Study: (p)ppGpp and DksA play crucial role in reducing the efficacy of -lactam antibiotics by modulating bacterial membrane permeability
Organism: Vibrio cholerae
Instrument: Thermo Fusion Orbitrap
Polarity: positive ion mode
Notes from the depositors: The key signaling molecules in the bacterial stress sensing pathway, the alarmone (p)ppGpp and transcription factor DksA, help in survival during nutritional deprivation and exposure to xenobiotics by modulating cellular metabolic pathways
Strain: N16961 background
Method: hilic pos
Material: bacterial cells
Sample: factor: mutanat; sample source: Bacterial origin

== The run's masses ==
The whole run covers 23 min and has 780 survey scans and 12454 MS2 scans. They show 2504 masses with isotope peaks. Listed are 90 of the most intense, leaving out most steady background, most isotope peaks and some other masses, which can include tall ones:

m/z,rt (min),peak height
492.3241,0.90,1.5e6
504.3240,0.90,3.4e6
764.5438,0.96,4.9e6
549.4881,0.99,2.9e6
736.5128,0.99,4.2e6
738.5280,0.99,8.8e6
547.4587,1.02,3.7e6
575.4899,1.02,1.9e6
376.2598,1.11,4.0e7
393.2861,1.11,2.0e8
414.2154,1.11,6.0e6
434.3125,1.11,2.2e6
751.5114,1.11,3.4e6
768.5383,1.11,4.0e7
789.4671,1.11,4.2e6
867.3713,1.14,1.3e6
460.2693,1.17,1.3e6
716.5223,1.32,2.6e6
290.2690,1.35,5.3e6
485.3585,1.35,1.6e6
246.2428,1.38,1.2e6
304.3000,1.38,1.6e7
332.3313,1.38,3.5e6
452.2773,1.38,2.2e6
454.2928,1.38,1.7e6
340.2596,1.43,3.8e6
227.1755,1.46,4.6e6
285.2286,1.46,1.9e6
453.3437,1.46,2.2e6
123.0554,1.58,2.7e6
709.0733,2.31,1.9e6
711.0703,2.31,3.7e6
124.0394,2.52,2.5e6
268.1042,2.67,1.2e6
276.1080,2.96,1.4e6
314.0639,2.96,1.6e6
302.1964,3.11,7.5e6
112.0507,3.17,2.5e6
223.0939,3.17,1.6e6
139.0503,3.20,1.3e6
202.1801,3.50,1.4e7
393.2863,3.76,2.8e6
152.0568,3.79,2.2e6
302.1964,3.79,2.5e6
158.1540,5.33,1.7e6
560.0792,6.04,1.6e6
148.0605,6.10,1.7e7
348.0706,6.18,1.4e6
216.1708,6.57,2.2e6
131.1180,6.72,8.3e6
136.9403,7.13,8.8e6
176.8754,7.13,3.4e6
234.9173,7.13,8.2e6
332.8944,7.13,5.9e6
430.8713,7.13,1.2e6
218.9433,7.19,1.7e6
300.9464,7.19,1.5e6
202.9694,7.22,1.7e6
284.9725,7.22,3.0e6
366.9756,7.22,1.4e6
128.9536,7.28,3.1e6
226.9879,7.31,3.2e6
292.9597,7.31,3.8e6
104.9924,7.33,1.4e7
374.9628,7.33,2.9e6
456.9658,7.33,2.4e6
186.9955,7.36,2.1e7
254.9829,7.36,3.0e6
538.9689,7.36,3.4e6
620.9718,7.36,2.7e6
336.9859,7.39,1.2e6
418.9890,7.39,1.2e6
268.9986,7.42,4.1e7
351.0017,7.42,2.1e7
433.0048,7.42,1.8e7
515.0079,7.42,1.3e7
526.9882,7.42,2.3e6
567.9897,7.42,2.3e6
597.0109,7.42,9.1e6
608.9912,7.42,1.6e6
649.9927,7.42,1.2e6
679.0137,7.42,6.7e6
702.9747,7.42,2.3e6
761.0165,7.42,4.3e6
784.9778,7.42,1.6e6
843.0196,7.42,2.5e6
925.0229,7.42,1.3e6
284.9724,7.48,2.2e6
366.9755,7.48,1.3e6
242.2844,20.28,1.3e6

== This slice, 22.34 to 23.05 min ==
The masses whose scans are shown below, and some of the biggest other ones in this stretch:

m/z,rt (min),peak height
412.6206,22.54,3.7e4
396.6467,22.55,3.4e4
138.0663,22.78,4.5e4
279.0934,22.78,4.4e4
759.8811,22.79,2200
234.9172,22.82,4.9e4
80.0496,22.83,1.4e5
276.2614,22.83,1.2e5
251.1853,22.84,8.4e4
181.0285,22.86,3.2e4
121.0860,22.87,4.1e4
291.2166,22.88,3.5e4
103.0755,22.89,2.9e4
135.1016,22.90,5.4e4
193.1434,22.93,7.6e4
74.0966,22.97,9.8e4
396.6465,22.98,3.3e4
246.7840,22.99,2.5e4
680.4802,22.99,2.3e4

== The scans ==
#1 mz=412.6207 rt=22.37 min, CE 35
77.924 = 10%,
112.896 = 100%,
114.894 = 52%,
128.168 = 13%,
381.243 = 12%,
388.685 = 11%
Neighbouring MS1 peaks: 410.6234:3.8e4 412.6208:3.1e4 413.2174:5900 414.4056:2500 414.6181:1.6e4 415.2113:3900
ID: Likely inorganic or metal-containing ion.

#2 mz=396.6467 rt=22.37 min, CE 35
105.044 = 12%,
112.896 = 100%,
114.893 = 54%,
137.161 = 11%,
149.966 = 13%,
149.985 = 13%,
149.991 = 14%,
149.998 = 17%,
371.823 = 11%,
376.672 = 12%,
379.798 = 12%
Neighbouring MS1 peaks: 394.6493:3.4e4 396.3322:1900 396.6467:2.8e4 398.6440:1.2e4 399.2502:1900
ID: Likely inorganic or metal-containing ion.

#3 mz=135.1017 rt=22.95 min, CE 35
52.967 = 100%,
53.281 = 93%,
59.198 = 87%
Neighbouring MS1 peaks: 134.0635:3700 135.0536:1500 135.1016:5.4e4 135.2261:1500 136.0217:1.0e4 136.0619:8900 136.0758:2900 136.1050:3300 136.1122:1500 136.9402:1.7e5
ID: The ion is C6H15O3+. This scan alone may not settle the call. Much of the strong signal is not assigned to this ion.

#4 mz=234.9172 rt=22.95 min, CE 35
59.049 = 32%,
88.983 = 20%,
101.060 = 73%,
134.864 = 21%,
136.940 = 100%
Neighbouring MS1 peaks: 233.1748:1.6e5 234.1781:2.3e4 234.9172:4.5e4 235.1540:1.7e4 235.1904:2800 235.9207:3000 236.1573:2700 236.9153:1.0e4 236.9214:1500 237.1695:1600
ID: Precursor loses H3PO4 to 136.940. No formula scored well. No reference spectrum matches.

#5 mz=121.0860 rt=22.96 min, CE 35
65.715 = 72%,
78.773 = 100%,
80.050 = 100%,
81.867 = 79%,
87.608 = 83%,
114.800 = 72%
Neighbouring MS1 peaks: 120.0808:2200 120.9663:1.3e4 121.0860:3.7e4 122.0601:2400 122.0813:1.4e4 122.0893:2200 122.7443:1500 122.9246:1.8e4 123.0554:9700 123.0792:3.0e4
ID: Best ion formula, uncertain: C5H13O3+. This scan alone may not settle the call. Much of the strong signal is not assigned to this ion.

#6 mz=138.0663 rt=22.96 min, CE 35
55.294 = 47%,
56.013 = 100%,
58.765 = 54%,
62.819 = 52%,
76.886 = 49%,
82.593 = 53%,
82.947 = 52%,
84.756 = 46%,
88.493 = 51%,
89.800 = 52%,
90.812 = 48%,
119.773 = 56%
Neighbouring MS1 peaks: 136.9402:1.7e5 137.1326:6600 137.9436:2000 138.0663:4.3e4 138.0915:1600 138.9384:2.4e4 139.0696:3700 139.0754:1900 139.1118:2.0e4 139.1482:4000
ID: The ion is C6H8N3O+. Much of the strong signal is not assigned to this ion.

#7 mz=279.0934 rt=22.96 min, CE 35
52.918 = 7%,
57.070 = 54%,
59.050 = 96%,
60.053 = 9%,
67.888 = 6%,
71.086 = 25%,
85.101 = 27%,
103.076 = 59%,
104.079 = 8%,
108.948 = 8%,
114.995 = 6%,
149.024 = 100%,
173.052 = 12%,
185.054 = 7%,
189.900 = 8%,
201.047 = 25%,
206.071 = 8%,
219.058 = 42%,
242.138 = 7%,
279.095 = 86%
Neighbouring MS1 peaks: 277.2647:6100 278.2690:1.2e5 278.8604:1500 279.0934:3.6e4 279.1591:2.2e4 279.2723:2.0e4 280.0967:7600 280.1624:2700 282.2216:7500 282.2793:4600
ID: Best ion formula, uncertain: C18H16OP+. The spectrum may be mixed.

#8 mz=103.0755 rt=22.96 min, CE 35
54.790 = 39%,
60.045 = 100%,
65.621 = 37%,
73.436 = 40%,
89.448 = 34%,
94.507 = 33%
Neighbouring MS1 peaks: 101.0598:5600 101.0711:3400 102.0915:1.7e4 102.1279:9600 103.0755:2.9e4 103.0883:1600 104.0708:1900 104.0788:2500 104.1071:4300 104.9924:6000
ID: The ion is C5H11O2+. This scan alone may not settle the call. Much of the strong signal is not assigned to this ion.

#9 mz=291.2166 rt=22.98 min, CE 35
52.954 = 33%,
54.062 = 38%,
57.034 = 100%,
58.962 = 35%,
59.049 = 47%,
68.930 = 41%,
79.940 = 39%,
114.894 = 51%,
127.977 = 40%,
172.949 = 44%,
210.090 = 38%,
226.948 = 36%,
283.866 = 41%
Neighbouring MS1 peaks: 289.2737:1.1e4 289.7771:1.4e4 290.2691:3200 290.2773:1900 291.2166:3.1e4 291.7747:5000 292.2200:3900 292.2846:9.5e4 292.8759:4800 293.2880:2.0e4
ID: Assigned ions: 59.049 C3H7O+, 57.034 C3H5O+. Best ion formula, uncertain: C15H31O5+. Much of the strong signal is not assigned to this ion.

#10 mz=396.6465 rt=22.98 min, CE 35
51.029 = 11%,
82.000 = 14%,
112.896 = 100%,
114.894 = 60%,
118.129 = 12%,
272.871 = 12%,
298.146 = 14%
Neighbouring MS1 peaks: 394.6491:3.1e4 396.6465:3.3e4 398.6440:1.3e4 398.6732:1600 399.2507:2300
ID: Likely inorganic or metal-containing ion. This scan alone may not settle the call.

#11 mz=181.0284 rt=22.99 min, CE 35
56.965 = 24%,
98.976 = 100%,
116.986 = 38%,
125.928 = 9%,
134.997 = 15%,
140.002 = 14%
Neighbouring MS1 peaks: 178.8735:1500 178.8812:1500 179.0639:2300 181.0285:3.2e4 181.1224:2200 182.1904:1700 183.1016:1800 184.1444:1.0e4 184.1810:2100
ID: Likely inorganic or metal-containing ion.

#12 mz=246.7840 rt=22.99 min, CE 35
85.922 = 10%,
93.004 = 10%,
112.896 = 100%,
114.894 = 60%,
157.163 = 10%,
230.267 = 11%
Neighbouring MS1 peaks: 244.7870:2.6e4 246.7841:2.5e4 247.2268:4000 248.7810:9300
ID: Likely inorganic or metal-containing ion.

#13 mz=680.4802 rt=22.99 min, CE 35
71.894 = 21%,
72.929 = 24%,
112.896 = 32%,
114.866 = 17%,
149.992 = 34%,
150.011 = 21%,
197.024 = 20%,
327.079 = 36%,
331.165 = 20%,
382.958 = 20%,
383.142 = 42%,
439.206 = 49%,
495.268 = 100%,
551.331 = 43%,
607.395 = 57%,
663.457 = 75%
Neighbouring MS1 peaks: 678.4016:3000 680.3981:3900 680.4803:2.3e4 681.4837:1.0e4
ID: Precursor loses NH3 to 663.457. Assigned product ions: 663.457 C42H64O4P+, 607.395 C38H56O4P+, 495.268 C30H40O4P+. Best ion formula, uncertain: C42H67NO4P+.

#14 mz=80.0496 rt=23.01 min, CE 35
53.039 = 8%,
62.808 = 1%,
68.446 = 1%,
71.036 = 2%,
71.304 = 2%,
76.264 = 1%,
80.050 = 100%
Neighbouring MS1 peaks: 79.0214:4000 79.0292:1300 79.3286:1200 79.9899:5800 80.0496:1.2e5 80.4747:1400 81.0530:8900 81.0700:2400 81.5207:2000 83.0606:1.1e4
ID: Precursor loses HCN to 53.039. The ion is C5H6N+. This scan alone may not settle the call.

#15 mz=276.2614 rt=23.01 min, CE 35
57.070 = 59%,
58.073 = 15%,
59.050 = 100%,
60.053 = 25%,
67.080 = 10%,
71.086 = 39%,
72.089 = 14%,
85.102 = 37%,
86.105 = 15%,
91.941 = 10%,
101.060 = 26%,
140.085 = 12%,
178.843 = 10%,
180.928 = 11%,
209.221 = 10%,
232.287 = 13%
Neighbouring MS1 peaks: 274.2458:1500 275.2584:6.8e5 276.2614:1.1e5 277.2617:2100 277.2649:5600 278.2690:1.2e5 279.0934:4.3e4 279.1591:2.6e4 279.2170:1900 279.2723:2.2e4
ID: Likely formula C16H34O3 ([M+H]+, ion C16H35O3+). The selected precursor is its M+1 isotope peak.

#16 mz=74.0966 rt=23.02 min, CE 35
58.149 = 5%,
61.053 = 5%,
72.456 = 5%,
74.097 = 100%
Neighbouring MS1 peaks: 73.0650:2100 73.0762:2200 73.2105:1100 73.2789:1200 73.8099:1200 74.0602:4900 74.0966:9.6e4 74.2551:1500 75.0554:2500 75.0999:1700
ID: Best ion formula, uncertain: C4H12N+. This scan alone may not settle the call.

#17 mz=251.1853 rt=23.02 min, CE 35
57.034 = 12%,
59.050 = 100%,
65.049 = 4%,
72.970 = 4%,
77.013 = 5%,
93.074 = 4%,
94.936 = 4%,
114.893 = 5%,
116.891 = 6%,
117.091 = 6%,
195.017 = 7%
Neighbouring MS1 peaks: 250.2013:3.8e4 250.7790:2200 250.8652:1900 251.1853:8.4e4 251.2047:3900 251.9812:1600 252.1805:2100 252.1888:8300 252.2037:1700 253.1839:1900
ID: Fragment formulas: 59.050 C3H7O+, 57.034 C3H5O+. Tentatively Tetrapropylene glycol, CC(O)COC(C)COC(C)COC(C)CO or a related isomer (C12H26O5, [M+H]+). Class: Organooxygen compounds.
Ranked candidates for C12H26O5 [M+H]+: 32% Tetrapropylene glycol, CC(O)COC(C)COC(C)COC(C)CO | 7% CC(O)COCC(C)OC(C)COCC(C)O | 6% 1-[2-[2-(2-hydroxypropoxy)propoxy]propoxy]propan-2-ol, CC(O)COCC(C)OCC(C)OCC(C)O | 4% 3-[3-[3-(3-hydroxypropoxy)propoxy]propoxy]propan-1-ol, OCCCOCCCOCCCOCCCO | 51% something else

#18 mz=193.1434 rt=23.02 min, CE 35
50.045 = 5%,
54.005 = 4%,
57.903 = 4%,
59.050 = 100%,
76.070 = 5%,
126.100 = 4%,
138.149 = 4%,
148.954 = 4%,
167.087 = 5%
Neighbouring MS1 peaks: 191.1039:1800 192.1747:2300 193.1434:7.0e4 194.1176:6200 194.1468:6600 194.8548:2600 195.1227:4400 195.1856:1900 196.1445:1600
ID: Best ion formula, uncertain: C9H21O4+.

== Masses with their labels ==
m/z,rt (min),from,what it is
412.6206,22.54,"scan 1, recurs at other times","probably an inorganic or metal-containing ion (perhaps background, or a peak's tail)"
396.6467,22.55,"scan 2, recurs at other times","probably an inorganic or metal-containing ion (perhaps background, or a peak's tail)"
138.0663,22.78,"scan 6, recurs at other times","probably C6H8N3O+ (the spectrum may be mixed) (perhaps background, or a peak's tail)"
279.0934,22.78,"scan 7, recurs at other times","tentatively C18H16OP+ (the spectrum may be mixed) (perhaps background, or a peak's tail)"
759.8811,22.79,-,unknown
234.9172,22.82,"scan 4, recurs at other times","unknown (perhaps background, or a peak's tail)"
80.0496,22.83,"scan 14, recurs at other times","probably C5H6N+ (perhaps background, or a peak's tail)"
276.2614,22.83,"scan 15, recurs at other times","perhaps an isotope peak of C16H35O3+ (perhaps background, or a peak's tail)"
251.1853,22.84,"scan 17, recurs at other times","tentatively Tetrapropylene glycol or an isomer, C12H26O5 [M+H]+, usually a lab contaminant (perhaps background, or a peak's tail)"
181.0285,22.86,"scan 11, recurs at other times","probably an inorganic or metal-containing ion (perhaps background, or a peak's tail)"
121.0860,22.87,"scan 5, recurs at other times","tentatively C5H13O3+ (the spectrum may be mixed) (perhaps background, or a peak's tail)"
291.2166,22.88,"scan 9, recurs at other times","tentatively C15H31O5+ (the spectrum may be mixed) (perhaps background, or a peak's tail)"
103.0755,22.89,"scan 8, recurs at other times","probably C5H11O2+ (the spectrum may be mixed) (perhaps background, or a peak's tail)"
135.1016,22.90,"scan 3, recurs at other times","probably C6H15O3+ (the spectrum may be mixed) (perhaps background, or a peak's tail)"
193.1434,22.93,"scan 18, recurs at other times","tentatively C9H21O4+ (perhaps background, or a peak's tail)"
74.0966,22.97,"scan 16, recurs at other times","tentatively C4H12N+ (perhaps background, or a peak's tail)"
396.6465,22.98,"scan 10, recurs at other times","probably an inorganic or metal-containing ion (perhaps background, or a peak's tail)"
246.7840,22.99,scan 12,probably an inorganic or metal-containing ion
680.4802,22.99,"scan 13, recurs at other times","tentatively C42H67NO4P+ (perhaps background, or a peak's tail)"